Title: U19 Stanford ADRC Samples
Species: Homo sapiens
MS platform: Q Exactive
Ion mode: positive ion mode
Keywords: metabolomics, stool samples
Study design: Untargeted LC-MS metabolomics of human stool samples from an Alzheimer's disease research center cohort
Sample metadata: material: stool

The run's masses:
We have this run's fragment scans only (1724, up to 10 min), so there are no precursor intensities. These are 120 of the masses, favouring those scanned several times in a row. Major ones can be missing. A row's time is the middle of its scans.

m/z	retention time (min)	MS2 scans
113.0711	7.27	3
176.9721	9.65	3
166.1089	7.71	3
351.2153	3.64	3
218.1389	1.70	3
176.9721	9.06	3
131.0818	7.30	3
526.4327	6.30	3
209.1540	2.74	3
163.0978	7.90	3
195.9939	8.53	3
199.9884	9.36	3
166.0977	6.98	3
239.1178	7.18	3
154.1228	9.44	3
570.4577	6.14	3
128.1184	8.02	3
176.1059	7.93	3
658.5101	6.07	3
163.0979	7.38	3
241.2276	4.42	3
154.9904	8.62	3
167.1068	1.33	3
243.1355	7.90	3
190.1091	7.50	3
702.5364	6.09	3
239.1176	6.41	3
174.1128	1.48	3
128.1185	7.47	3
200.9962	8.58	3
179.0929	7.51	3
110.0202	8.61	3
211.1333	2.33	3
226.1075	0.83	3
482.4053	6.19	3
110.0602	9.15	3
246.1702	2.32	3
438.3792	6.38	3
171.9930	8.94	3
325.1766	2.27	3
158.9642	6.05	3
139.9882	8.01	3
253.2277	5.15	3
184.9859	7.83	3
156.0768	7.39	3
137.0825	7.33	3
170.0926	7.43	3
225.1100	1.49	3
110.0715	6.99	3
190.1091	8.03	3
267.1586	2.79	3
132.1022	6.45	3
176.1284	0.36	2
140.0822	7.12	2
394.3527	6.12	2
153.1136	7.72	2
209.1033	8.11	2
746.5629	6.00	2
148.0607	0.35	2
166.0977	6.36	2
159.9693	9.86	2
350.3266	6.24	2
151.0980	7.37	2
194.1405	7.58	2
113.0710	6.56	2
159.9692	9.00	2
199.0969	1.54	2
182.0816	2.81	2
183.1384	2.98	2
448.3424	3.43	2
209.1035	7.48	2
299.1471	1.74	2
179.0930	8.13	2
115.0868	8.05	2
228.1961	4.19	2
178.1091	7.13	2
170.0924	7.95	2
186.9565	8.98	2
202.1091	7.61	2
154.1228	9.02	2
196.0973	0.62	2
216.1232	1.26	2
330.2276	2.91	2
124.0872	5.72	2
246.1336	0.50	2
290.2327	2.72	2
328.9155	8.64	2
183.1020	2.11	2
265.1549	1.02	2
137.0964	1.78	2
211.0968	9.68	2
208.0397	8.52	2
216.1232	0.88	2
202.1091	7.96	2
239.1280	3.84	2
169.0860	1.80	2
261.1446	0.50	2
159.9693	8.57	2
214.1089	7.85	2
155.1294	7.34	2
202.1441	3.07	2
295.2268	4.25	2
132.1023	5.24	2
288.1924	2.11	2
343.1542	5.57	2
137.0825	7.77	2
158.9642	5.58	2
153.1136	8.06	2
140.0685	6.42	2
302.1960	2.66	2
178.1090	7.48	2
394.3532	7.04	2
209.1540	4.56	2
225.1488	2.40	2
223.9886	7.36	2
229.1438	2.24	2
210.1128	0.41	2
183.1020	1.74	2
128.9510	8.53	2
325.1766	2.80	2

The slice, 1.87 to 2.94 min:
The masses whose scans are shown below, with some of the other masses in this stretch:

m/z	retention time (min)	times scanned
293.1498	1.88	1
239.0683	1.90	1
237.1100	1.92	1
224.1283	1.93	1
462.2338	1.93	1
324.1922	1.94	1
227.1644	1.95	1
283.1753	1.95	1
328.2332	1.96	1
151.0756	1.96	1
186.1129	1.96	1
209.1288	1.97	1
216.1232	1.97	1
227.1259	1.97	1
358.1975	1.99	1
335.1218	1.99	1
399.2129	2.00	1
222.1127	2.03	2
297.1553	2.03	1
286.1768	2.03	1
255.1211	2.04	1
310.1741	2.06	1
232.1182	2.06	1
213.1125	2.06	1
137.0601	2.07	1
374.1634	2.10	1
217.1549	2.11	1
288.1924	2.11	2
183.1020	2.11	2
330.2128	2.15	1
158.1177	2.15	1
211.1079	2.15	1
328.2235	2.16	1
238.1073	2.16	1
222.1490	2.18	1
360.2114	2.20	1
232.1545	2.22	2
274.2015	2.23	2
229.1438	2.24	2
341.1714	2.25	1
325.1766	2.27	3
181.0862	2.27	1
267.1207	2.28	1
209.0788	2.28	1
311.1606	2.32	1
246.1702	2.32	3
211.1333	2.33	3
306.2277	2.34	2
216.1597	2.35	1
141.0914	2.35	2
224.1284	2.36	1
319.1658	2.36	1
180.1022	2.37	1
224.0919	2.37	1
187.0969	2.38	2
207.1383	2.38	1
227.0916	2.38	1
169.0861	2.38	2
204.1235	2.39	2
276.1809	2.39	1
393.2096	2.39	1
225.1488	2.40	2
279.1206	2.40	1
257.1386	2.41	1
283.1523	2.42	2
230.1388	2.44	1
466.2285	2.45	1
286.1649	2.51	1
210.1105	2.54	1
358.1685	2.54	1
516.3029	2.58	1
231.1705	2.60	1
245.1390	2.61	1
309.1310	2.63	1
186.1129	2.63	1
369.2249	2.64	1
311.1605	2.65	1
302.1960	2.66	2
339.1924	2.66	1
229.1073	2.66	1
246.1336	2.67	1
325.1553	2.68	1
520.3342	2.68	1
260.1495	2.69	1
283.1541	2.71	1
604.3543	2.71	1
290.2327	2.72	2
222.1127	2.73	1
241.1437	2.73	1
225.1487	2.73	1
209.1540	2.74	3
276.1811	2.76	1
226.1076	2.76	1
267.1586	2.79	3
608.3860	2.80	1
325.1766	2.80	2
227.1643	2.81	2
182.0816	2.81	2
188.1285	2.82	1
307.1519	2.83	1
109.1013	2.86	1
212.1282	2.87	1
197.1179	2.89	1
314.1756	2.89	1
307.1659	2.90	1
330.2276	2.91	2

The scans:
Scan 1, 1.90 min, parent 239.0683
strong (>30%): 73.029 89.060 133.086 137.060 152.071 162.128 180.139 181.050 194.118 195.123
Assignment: Tentative composition C10H16KO4+. Another ion of the same compound would help confirm this.

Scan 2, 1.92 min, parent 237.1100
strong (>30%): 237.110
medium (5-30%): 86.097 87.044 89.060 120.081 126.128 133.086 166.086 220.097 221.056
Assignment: Fragments with one fitting formula: 133.086 C6H13O3+, 120.081 C8H10N+, 89.060 C4H9O2+, 87.044 C4H7O2+, 86.097 C5H12N+.

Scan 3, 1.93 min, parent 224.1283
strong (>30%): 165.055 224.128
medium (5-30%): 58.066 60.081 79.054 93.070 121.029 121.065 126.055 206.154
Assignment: Composition C12H18NO3+; not identified further.
Peak assignments: 58.066 C3H8N+ loss of C9H10O3 | 60.081 C3H10N+ loss of C9H8O3 | 79.054 C6H7+ loss of C6H11NO3 | 93.070 C7H9+ loss of C5H9NO3 | 121.029 C7H5O2+ loss of C5H13NO | 121.065 C8H9O+ loss of C4H9NO2 | 126.055 C6H8NO2+ loss of C6H10O | 165.055 C9H9O3+ loss of C3H9N | 224.128 C12H18NO3+ precursor

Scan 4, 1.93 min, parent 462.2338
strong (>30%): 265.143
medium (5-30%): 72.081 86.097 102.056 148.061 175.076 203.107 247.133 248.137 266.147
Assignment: Ion C21H36NO10+, likely [M+NH4]+ of C21H32O10; structure open. Likely class: Prenol lipids.
Structure candidates for C21H32O10 [M+NH4]+, most likely first: dihydrophaseic acid 4-O-glucoside, CC(C=CC1(O)C2(C)COC1(C)CC(OC1OC(CO)C(O)C(O)C1O)C2)=CC(=O)O (0.41) | CC1C2(OC3OC(CO)C(O)C(O)C3O)CC34CC(=O)OC3(CC(O)C4C)C1(C)CO2 (0.11) | something else (0.48)
Peak assignments: 175.076 C11H11O2+ | 203.107 C13H15O2+ | 247.133 C15H19O3+ | 265.143 C15H21O4+ loss of C6H15NO6

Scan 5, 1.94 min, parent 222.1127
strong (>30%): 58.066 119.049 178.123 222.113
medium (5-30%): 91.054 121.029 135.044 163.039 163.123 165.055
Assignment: Composition C12H16NO3+; not identified further.
Peak assignments: 58.066 C3H8N+ loss of C9H8O3 | 91.054 C7H7+ loss of C5H9NO3 | 119.049 C8H7O+ loss of C4H9NO2 | 121.029 C7H5O2+ loss of C5H11NO | 135.044 C8H7O2+ loss of C4H9NO | 163.039 C9H7O3+ loss of C3H9N | 165.055 C9H9O3+ loss of C3H7N | 178.123 C11H16NO+ loss of CO2 | 222.113 C12H16NO3+ precursor

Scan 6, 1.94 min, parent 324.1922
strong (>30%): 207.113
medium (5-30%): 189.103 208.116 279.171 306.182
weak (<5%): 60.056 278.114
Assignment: Tentative composition C16H26N3O4+.
Peak assignments: 189.103 C11H13N2O+ loss of C5H13NO3 | 207.113 C11H15N2O2+ loss of C5H11NO2 | 279.171 C15H23N2O3+ loss of CH3NO | 306.182 C16H24N3O3+ loss of H2O

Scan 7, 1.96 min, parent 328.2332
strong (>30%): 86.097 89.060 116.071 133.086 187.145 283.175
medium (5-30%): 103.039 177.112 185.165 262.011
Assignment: Tentative composition C14H34NO7+.
Peak assignments: 89.060 C4H9O2+ | 103.039 C4H7O3+ | 133.086 C6H13O3+ | 177.112 C8H17O4+ | 283.175 C12H27O7+ loss of C2H7N

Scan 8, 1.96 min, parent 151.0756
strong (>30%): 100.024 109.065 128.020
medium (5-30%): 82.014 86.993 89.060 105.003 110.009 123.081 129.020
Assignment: Composition C9H11O2+; not identified further. Some main peaks are unassigned, so the spectrum may be mixed.

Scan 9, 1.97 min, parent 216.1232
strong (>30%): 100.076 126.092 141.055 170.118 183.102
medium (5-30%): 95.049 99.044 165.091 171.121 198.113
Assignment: Composition C10H18NO4+; not identified further.
Peak assignments: 95.049 C6H7O+ loss of C4H11NO3 | 99.044 C5H7O2+ loss of C5H11NO2 | 100.076 C5H10NO+ loss of C5H8O3 | 126.092 C7H12NO+ loss of C3H6O3 | 141.055 C7H9O3+ loss of C3H9NO | 170.118 C9H16NO2+ loss of CH2O2 | 198.113 C10H16NO3+ loss of H2O

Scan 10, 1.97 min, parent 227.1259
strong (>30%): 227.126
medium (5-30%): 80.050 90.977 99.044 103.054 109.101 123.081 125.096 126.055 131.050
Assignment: Fragments with one fitting formula: 80.050 C5H6N+.

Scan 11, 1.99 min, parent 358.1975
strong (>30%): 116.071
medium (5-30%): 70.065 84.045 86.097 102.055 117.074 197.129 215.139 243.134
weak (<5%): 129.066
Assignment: Tentatively Glu-Leu-Pro, CC(C)CC(NC(=O)C(N)CCC(=O)O)C(=O)N1CCCC1C(=O)O or a related isomer (C16H27N3O6, [M+H]+). Likely class: Carboxylic acids and derivatives.
Structure candidates for C16H27N3O6 [M+H]+, most likely first: Glu-Leu-Pro, CC(C)CC(NC(=O)C(N)CCC(=O)O)C(=O)N1CCCC1C(=O)O (0.40) | Glu-Ile-Pro, CCC(C)C(NC(=O)C(N)CCC(=O)O)C(=O)N1CCCC1C(=O)O (0.05) | something else (0.55)
Peak assignments: 70.065 C4H8N+ | 84.045 C4H6NO+ | 86.097 C5H12N+ | 102.055 C4H8NO2+ | 116.071 C5H10NO2+ | 129.066 C5H9N2O2+ | 197.129 C10H17N2O2+ loss of C6H11NO4 | 215.139 C10H19N2O3+ loss of C6H9NO3 | 243.134 C11H19N2O4+ loss of C5H9NO2

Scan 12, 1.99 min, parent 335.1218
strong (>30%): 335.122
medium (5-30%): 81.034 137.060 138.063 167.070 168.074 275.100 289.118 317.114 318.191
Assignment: Tentative composition C14H20N2NaO6+. This scan alone may not settle the call.
Peak assignments: 81.034 C5H5O+ | 137.060 C8H9O2+ loss of C6H11N2NaO4 | 167.070 C9H11O3+ loss of C5H9N2NaO3 | 275.100 C12H16N2NaO4+ loss of C2H4O2 | 335.122 C14H20N2NaO6+ precursor

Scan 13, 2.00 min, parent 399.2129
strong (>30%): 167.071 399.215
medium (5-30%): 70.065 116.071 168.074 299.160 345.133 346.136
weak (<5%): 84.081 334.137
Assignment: Fragments with one fitting formula: 116.071 C5H10NO2+, 70.065 C4H8N+. Tentative formulas, best first: C19H31N2O7+, score 0.46.

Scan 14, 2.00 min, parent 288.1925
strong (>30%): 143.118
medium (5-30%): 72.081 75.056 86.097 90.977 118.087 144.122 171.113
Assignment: Ion C13H26N3O4+, likely [M+H]+ of C13H25N3O4; structure open.
Structure candidates for C13H25N3O4 [M+H]+, most likely first: Gly-Ile-Val, CCC(C)C(NC(=O)CN)C(=O)NC(C(=O)O)C(C)C (0.23) | Gly-Leu-Val, CC(C)CC(NC(=O)CN)C(=O)NC(C(=O)O)C(C)C (0.07) | something else (0.70)
Peak assignments: 72.081 C4H10N+ | 75.056 C2H7N2O+ | 86.097 C5H12N+ | 118.087 C5H12NO2+ loss of C8H14N2O2 | 143.118 C7H15N2O+ loss of C6H11NO3 | 171.113 C8H15N2O2+ loss of C5H11NO2

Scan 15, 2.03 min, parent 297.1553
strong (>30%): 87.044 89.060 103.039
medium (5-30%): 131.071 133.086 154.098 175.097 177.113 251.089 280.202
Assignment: Reads as magnesium adduct ion (MgC17H23NO2+).

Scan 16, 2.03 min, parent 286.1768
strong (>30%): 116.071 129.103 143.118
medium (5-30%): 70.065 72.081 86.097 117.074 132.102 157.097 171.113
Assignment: Tentatively Gly-Ile-Pro, CCC(C)C(NC(=O)CN)C(=O)N1CCCC1C(=O)O or a related isomer (C13H23N3O4, [M+H]+). Likely class: Carboxylic acids and derivatives.
Peak assignments: 70.065 C4H8N+ | 72.081 C4H10N+ | 86.097 C5H12N+ | 116.071 C5H10NO2+ loss of C8H14N2O2 | 129.103 C6H13N2O+ loss of C7H11NO3 | 132.102 C6H14NO2+ loss of C7H10N2O2 | 143.118 C7H15N2O+ loss of C6H9NO3 | 157.097 C7H13N2O2+ loss of C6H11NO2 | 171.113 C8H15N2O2+ loss of C5H9NO2

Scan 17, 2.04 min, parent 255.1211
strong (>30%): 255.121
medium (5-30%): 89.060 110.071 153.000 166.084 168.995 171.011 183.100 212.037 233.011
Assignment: Tentative composition C11H20NaO5+. The call may need more than this one scan.

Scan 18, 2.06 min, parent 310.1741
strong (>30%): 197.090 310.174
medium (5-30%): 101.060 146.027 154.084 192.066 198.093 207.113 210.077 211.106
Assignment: Elutes with scan 14, and together they fit one molecule, C13H25N3O4, as [M+H]+ there and [M+Na]+ here. So this ion is probably C13H25N3NaO4+.
Peak assignments: 101.060 C5H9O2+ | 154.084 C6H13NNaO2+ loss of C7H12N2O2 | 197.090 C7H14N2NaO3+ loss of C6H11NO | 207.113 C11H15N2O2+ | 211.106 C8H16N2NaO3+ loss of C5H9NO | 310.174 C13H25N3NaO4+ precursor

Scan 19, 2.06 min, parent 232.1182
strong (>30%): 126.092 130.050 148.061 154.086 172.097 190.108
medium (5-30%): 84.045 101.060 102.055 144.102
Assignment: Ion C10H18NO5+, likely [M+H]+ of C10H17NO5; structure open. Likely class: Carboxylic acids and derivatives.
Peak assignments: 84.045 C4H6NO+ loss of C6H12O4 | 101.060 C5H9O2+ loss of C5H9NO3 | 102.055 C4H8NO2+ loss of C6H10O3 | 126.092 C7H12NO+ loss of C3H6O4 | 130.050 C5H8NO3+ loss of C5H10O2 | 144.102 C7H14NO2+ loss of C3H4O3 | 148.061 C5H10NO4+ loss of C5H8O | 154.086 C8H12NO2+ loss of C2H6O3 | 172.097 C8H14NO3+ loss of C2H4O2 | 190.108 C8H16NO4+ loss of C2H2O

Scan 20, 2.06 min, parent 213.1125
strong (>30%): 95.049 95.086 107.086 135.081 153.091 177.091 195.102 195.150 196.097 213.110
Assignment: Neutral losses: H2O to 195.102, 2 H2O to 177.091, C2H4O2 to 153.091. Fragments with one fitting formula: 135.081 C9H11O+, 107.086 C8H11+, 95.086 C7H11+, 95.049 C6H7O+.

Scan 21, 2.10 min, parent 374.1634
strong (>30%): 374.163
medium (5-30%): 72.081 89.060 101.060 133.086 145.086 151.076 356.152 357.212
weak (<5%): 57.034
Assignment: Tentative composition C17H28NO6S+.
Peak assignments: 57.034 C3H5O+ | 72.081 C4H10N+ | 89.060 C4H9O2+ | 101.060 C5H9O2+ | 133.086 C6H13O3+ | 145.086 C7H13O3+ | 151.076 C9H11O2+ | 356.152 C17H26NO5S+ loss of H2O | 374.163 C17H28NO6S+ precursor

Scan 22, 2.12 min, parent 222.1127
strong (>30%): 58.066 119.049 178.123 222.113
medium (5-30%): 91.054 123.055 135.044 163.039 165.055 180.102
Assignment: Composition C12H16NO3+; not identified further.
Peak assignments: 58.066 C3H8N+ loss of C9H8O3 | 91.054 C7H7+ loss of C5H9NO3 | 119.049 C8H7O+ loss of C4H9NO2 | 135.044 C8H7O2+ loss of C4H9NO | 163.039 C9H7O3+ loss of C3H9N | 165.055 C9H9O3+ loss of C3H7N | 178.123 C11H16NO+ loss of CO2 | 180.102 C10H14NO2+ loss of C2H2O | 222.113 C12H16NO3+ precursor

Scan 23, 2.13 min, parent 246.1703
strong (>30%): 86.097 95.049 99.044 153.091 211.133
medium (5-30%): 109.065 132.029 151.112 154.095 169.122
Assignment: Composition C12H24NO4+; not identified further.
Peak assignments: 95.049 C6H7O+ | 99.044 C5H7O2+ loss of C7H17NO2 | 109.065 C7H9O+ | 151.112 C10H15O+ | 153.091 C9H13O2+ | 169.122 C10H17O2+ loss of C2H7NO2 | 211.133 C12H19O3+ loss of H2O + NH3

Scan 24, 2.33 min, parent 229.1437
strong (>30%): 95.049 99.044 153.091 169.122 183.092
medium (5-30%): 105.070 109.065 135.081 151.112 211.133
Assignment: Ion C12H21O4+, likely [M+H]+ of C12H20O4; structure open.
Structure candidates for C12H20O4 [M+H]+, most likely first: 11-hydroxydodecane-2,5,8-trione, CC(=O)CCC(=O)CCC(=O)CCC(C)O (0.10) | something else (0.90)
Peak assignments: 95.049 C6H7O+ loss of C6H14O3 | 99.044 C5H7O2+ loss of C7H14O2 | 105.070 C8H9+ | 109.065 C7H9O+ loss of C5H12O3 | 135.081 C9H11O+ | 151.112 C10H15O+ loss of C2H6O3 | 153.091 C9H13O2+ loss of C3H8O2 | 169.122 C10H17O2+ loss of C2H4O2 | 211.133 C12H19O3+ loss of H2O

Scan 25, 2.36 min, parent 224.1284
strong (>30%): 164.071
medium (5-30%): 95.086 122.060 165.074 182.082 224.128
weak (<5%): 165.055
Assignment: Composition C12H18NO3+; not identified further.
Peak assignments: 95.086 C7H11+ loss of C5H7NO3 | 122.060 C7H8NO+ loss of C5H10O2 | 164.071 C9H10NO2+ loss of C3H8O | 165.055 C9H9O3+ loss of C3H9N | 182.082 C9H12NO3+ loss of C3H6 | 224.128 C12H18NO3+ precursor

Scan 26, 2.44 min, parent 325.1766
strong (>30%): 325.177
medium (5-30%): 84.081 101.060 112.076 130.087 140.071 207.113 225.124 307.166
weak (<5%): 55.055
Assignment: Tentative composition C16H25N2O5+.
Peak assignments: 55.055 C4H7+ | 84.081 C5H10N+ | 101.060 C5H9O2+ | 112.076 C6H10NO+ | 130.087 C6H12NO2+ loss of C10H13NO3 | 140.071 C7H10NO2+ loss of C9H15NO3 | 207.113 C11H15N2O2+ loss of C5H10O3 | 225.124 C11H17N2O3+ loss of C5H8O2 | 307.166 C16H23N2O4+ loss of H2O | 325.177 C16H25N2O5+ precursor

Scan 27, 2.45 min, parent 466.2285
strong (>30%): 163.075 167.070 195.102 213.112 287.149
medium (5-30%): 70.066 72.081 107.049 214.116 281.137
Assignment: Ion C20H36NO11+, likely [M+NH4]+ of C20H32O11; structure open.
Structure candidates for C20H32O11 [M+NH4]+, most likely first: COc1cc(CCCO)cc(OC)c1OC(CO)COC1OC(CO)C(O)C(O)C1O (in silico) (0.14) | COc1cc(OC(CO)COC2OC(CO)C(O)C(O)C2O)c(OC)cc1CCCO (0.06) | something else (0.80)
Peak assignments: 107.049 C7H7O+ | 163.075 C10H11O2+ | 167.070 C9H11O3+ | 195.102 C11H15O3+ | 213.112 C11H17O4+ | 287.149 C14H23O6+ loss of C6H13NO5

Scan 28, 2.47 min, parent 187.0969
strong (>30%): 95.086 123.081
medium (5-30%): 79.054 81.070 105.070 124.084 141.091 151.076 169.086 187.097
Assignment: Composition C9H15O4+; not identified further.
Peak assignments: 79.054 C6H7+ loss of C3H8O4 | 81.070 C6H9+ loss of C3H6O4 | 95.086 C7H11+ loss of C2H4O4 | 105.070 C8H9+ | 123.081 C8H11O+ loss of CH2O2 + H2O | 141.091 C8H13O2+ loss of CH2O2 | 151.076 C9H11O2+ loss of 2 H2O | 169.086 C9H13O3+ loss of H2O | 187.097 C9H15O4+ precursor

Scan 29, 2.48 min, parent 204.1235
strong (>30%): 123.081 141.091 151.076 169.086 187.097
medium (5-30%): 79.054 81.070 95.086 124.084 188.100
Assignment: Composition C9H18NO4+; not identified further.
Peak assignments: 79.054 C6H7+ | 81.070 C6H9+ loss of C3H9NO4 | 95.086 C7H11+ loss of C2H7NO4 | 123.081 C8H11O+ | 141.091 C8H13O2+ loss of CH5NO2 | 151.076 C9H11O2+ loss of 2 H2O + NH3 | 169.086 C9H13O3+ loss of H2O + NH3 | 187.097 C9H15O4+ loss of NH3

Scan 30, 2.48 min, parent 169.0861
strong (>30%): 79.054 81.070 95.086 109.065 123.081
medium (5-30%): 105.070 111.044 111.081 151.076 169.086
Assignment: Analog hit: Terrein | CCCC1CC(=O)C(=O)C1=O | [M+H]+ | delta +14.0157 | +CH2. (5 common, 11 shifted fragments) Likely C9H12O3, observed as [M+H]+. The scaffold is a hypothesis.
Peak assignments: 79.054 C6H7+ loss of C3H6O3 | 81.070 C6H9+ loss of C3H4O3 | 95.086 C7H11+ loss of C2H2O3 | 105.070 C8H9+ loss of CH2O2 + H2O | 109.065 C7H9O+ loss of C2H4O2 | 111.044 C6H7O2+ loss of C3H6O | 111.081 C7H11O+ loss of C2H2O2 | 123.081 C8H11O+ loss of CH2O2 | 151.076 C9H11O2+ loss of H2O | 169.086 C9H13O3+ precursor

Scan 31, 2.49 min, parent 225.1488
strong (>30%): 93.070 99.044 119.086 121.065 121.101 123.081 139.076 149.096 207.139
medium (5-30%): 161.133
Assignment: Composition C13H21O3+; not identified further.
Peak assignments: 93.070 C7H9+ loss of C6H12O3 | 99.044 C5H7O2+ loss of C8H14O | 119.086 C9H11+ loss of C4H10O3 | 121.065 C8H9O+ loss of C5H12O2 | 121.101 C9H13+ loss of C4H8O3 | 123.081 C8H11O+ loss of C5H10O2 | 139.076 C8H11O2+ loss of C5H10O | 149.096 C10H13O+ loss of C3H8O2 | 161.133 C12H17+ loss of CH2O2 + H2O | 207.139 C13H19O2+ loss of H2O

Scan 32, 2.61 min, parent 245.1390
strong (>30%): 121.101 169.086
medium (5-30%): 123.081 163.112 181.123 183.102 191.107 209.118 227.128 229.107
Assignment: Ion C12H21O5+, likely [M+H]+ of C12H20O5; structure open.
Peak assignments: 121.101 C9H13+ loss of C3H8O5 | 123.081 C8H11O+ loss of C4H10O4 | 163.112 C11H15O+ | 169.086 C9H13O3+ loss of C3H8O2 | 181.123 C11H17O2+ loss of CH2O2 + H2O | 183.102 C10H15O3+ loss of C2H6O2 | 191.107 C12H15O2+ loss of 3 H2O | 209.118 C12H17O3+ loss of 2 H2O | 227.128 C12H19O4+ loss of H2O | 229.107 C11H17O5+ loss of CH4

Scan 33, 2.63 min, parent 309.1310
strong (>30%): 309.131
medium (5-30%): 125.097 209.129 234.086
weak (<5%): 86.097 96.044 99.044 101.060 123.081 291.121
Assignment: Ion C12H17N6O4+; neutral C12H16N6O4, RDBE 8; structure open.
Peak assignments: 86.097 C5H12N+ | 96.044 C5H6NO+ | 99.044 C5H7O2+ | 101.060 C5H9O2+ | 123.081 C8H11O+ loss of C4H6N6O3 | 125.097 C8H13O+ loss of C4H4N6O3 | 234.086 C9H10N6O2+• | 291.121 C12H15N6O3+ loss of H2O | 309.131 C12H17N6O4+ precursor

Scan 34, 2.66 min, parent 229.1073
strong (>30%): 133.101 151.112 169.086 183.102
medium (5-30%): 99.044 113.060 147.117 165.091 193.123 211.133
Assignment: Composition C11H17O5+; not identified further.
Peak assignments: 99.044 C5H7O2+ loss of C6H10O3 | 113.060 C6H9O2+ loss of C5H8O3 | 133.101 C10H13+ loss of CH4O5 | 151.112 C10H15O+ loss of CH2O4 | 165.091 C10H13O2+ loss of CH2O2 + H2O | 169.086 C9H13O3+ loss of C2H4O2 | 183.102 C10H15O3+ loss of CH2O2

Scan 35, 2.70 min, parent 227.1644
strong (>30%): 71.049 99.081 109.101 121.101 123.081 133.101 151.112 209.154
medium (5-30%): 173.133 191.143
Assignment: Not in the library, but it fragments like 7-methylidene-10-oxo-4-propan-2-ylundec-5-enoic acid (C=C(C=CC(CCC(=O)O)C(C)C)CCC(C)=O) offset by -26.0157 = -C2H2. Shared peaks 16, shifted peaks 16. Formula C13H22O3, [M+H]+. The scaffold is a hypothesis.
Peak assignments: 71.049 C4H7O+ loss of C9H16O2 | 109.101 C8H13+ loss of C5H10O3 | 121.101 C9H13+ loss of C4H10O3 | 123.081 C8H11O+ loss of C5H12O2 | 133.101 C10H13+ | 151.112 C10H15O+ loss of C3H8O2 | 173.133 C13H17+ loss of 3 H2O | 191.143 C13H19O+ loss of 2 H2O | 209.154 C13H21O2+ loss of H2O

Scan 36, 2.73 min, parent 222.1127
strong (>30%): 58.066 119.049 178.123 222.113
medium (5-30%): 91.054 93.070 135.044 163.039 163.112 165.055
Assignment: Composition C12H16NO3+; not identified further.
Peak assignments: 58.066 C3H8N+ loss of C9H8O3 | 91.054 C7H7+ loss of C5H9NO3 | 93.070 C7H9+ loss of C5H7NO3 | 119.049 C8H7O+ loss of C4H9NO2 | 135.044 C8H7O2+ loss of C4H9NO | 163.039 C9H7O3+ loss of C3H9N | 163.112 C11H15O+ loss of CHNO2 | 165.055 C9H9O3+ loss of C3H7N | 178.123 C11H16NO+ loss of CO2 | 222.113 C12H16NO3+ precursor

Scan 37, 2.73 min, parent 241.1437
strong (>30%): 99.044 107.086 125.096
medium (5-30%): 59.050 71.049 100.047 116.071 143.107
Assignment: Composition C13H21O4+; not identified further.
Peak assignments: 59.050 C3H7O+ loss of C10H14O3 | 71.049 C4H7O+ loss of C9H14O3 | 99.044 C5H7O2+ loss of C8H14O2 | 107.086 C8H11+ loss of C5H10O4 | 125.096 C8H13O+ loss of C5H8O3 | 143.107 C8H15O2+ loss of C5H6O2

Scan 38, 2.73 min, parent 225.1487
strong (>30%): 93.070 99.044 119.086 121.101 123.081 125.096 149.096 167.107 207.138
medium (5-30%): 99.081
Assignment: Composition C13H21O3+; not identified further.
Peak assignments: 93.070 C7H9+ loss of C6H12O3 | 99.044 C5H7O2+ loss of C8H14O | 99.081 C6H11O+ loss of C7H10O2 | 119.086 C9H11+ loss of C4H10O3 | 121.101 C9H13+ loss of C4H8O3 | 123.081 C8H11O+ loss of C5H10O2 | 125.096 C8H13O+ loss of C5H8O2 | 149.096 C10H13O+ loss of C3H8O2 | 167.107 C10H15O2+ loss of C3H6O | 207.138 C13H19O2+ loss of H2O

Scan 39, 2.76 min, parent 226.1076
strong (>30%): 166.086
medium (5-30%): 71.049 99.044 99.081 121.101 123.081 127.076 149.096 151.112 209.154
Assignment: Ion C11H16NO4+, likely [M+H]+ of C11H15NO4; structure open.
Peak assignments: 71.049 C4H7O+ loss of C7H9NO3 | 99.044 C5H7O2+ loss of C6H9NO2 | 99.081 C6H11O+ loss of C5H5NO3 | 121.101 C9H13+ loss of C2H3NO4 | 123.081 C8H11O+ loss of C3H5NO3 | 127.076 C7H11O2+ loss of C4H5NO2 | 149.096 C10H13O+ loss of CH3NO3 | 151.112 C10H15O+ loss of CHNO3 | 166.086 C9H12NO2+ loss of C2H4O2

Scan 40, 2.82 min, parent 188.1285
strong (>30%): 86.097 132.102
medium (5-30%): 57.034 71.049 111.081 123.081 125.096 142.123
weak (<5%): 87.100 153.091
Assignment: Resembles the [M+H]+ spectrum of Leu-C9:0 (CCCCCCCCC(=O)NC(CC(C)C)C(=O)O, m/z 272.2220); the precursor differs by -C6H12. (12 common, 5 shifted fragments) That gives C9H17NO3 ([M+H]+). The formula is firmer than the structure.
Peak assignments: 57.034 C3H5O+ loss of C6H13NO2 | 86.097 C5H12N+ loss of C4H6O3 | 111.081 C7H11O+ loss of C2H7NO2 | 125.096 C8H13O+ loss of CH5NO2 | 132.102 C6H14NO2+ loss of C3H4O | 142.123 C8H16NO+ loss of CH2O2

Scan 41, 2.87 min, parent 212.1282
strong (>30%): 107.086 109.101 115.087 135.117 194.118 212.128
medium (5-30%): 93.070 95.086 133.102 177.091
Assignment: Tentative composition C11H18NO3+.
Peak assignments: 93.070 C7H9+ loss of C4H9NO3 | 95.086 C7H11+ loss of C4H7NO3 | 107.086 C8H11+ loss of C3H7NO3 | 109.101 C8H13+ loss of C3H5NO3 | 133.102 C10H13+ loss of CH5NO3 | 135.117 C10H15+ loss of CH3NO3 | 177.091 C11H13O2+ loss of H2O + NH3 | 194.118 C11H16NO2+ loss of H2O | 212.128 C11H18NO3+ precursor

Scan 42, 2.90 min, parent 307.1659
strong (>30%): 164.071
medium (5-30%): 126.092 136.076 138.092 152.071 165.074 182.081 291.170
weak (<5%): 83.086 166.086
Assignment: Composition C16H23N2O4+; not identified further.
Peak assignments: 83.086 C6H11+ | 126.092 C7H12NO+ loss of C9H11NO3 | 136.076 C8H10NO+ loss of C8H13NO3 | 138.092 C8H12NO+ loss of C8H11NO3 | 152.071 C8H10NO2+ loss of C8H13NO2 | 164.071 C9H10NO2+ loss of C7H13NO2 | 166.086 C9H12NO2+ loss of C7H11NO2 | 182.081 C9H12NO3+ loss of C7H11NO

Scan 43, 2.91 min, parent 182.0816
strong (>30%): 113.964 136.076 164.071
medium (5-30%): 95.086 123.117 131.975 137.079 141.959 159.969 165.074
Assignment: Ion C9H12NO3+, likely [M+H]+ of C9H11NO3; structure open.
Peak assignments: 95.086 C7H11+ loss of C2HNO3 | 136.076 C8H10NO+ loss of CH2O2 | 164.071 C9H10NO2+ loss of H2O

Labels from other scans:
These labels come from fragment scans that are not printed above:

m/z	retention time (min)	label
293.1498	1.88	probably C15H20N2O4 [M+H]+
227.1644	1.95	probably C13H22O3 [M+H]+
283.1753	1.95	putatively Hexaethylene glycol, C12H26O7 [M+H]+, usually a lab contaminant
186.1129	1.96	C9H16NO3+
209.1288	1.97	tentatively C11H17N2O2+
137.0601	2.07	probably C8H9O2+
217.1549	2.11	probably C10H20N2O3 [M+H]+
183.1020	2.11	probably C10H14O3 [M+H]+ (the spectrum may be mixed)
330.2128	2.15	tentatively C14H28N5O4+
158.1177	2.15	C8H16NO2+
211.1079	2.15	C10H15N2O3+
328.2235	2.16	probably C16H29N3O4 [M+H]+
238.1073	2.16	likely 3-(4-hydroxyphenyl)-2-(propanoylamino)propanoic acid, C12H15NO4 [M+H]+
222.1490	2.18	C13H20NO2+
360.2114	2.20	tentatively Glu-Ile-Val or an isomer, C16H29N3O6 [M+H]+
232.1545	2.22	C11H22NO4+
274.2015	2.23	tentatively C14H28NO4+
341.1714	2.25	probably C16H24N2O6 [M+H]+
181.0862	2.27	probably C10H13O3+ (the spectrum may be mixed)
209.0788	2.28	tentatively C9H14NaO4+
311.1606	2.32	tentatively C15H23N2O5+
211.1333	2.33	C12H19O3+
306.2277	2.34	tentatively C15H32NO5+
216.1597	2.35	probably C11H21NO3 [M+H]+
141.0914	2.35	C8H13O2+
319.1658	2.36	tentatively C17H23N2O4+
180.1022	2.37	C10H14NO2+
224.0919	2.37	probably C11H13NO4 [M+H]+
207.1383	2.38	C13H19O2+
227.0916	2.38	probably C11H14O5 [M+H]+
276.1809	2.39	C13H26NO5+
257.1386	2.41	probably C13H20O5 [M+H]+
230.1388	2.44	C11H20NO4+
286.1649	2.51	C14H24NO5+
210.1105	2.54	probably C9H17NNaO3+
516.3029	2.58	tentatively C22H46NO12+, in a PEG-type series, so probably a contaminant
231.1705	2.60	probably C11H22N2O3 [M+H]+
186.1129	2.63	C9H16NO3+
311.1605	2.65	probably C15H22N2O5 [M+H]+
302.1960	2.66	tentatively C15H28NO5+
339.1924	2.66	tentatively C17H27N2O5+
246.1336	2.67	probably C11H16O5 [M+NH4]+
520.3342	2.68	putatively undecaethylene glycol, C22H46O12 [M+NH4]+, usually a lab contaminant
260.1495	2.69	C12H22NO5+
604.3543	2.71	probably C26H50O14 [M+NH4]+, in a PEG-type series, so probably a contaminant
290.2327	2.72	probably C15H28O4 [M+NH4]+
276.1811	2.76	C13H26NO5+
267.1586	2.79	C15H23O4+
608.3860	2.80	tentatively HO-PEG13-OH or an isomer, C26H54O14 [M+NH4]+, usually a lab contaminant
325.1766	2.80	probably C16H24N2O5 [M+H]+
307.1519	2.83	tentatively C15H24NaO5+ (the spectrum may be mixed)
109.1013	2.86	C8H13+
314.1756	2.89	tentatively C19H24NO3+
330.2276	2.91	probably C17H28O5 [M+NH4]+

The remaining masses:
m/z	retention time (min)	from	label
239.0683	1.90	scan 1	tentatively C10H16KO4+
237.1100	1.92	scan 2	not assigned
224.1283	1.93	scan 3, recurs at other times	C12H18NO3+ (perhaps background, or a peak's tail)
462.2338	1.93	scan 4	probably C21H32O10 [M+NH4]+
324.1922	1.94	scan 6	tentatively C16H26N3O4+
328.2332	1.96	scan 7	tentatively C14H34NO7+
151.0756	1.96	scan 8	probably C9H11O2+ (the spectrum may be mixed)
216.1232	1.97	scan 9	C10H18NO4+
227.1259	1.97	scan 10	not assigned
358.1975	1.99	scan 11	tentatively Glu-Leu-Pro or an isomer, C16H27N3O6 [M+H]+
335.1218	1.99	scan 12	tentatively C14H20N2NaO6+
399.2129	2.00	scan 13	not assigned
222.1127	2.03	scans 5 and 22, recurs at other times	C12H16NO3+ (perhaps background, or a peak's tail)
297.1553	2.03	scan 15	probably a magnesium adduct ion
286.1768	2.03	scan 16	tentatively Gly-Ile-Pro or an isomer, C13H23N3O4 [M+H]+
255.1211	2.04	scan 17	tentatively C11H20NaO5+
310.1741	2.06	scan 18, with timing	probably [M+Na]+ of the molecule that gives 288.1924 (C13H25N3O4)
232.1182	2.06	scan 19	probably C10H17NO5 [M+H]+
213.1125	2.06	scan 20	not assigned
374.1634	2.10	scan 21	tentatively C17H28NO6S+
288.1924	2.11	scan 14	probably C13H25N3O4 [M+H]+
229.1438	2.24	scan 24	probably C12H20O4 [M+H]+
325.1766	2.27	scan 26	tentatively C16H25N2O5+
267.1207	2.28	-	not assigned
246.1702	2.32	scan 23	C12H24NO4+
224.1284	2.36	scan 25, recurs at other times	C12H18NO3+ (perhaps background, or a peak's tail)
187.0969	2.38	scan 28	C9H15O4+
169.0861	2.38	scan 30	probably C9H12O3 [M+H]+
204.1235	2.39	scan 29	C9H18NO4+
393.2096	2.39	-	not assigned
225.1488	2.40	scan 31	C13H21O3+
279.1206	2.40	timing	probably [M+Na]+ of the molecule that gives 257.1386 (C13H20O5)
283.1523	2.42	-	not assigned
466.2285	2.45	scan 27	probably C20H32O11 [M+NH4]+
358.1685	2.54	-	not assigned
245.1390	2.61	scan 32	probably C12H20O5 [M+H]+
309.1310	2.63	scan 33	C12H17N6O4+
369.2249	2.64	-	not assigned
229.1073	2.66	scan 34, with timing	probably [M+H]+ of the molecule that gives 246.1336 (C11H16O5)
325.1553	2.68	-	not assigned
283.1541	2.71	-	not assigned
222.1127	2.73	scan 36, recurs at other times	C12H16NO3+ (perhaps background, or a peak's tail)
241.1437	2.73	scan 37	C13H21O4+
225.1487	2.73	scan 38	C13H21O3+
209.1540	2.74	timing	probably [M+H-H2O]+ of the molecule that gives 227.1643 (C13H22O3)
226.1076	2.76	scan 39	probably C11H15NO4 [M+H]+
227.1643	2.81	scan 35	probably C13H22O3 [M+H]+
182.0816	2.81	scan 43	probably C9H11NO3 [M+H]+
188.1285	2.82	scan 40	probably C9H17NO3 [M+H]+
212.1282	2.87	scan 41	tentatively C11H18NO3+
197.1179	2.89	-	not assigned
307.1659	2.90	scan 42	C16H23N2O4+

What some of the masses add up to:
- At 2.11 min, 2 masses probably come from one molecule, C13H25N3O4: 288.1924 [M+H]+ and 310.1741 [M+Na]+.
- At 2.41 min, 2 masses probably come from one molecule, C13H20O5: 257.1386 [M+H]+ and 279.1206 [M+Na]+.
- At 2.67 min, 2 masses probably come from one molecule, C11H16O5: 246.1336 [M+NH4]+ and 229.1073 [M+H]+.
- At 2.81 min, 2 masses probably come from one molecule, C13H22O3: 227.1643 [M+H]+ and 209.1540 [M+H-H2O]+.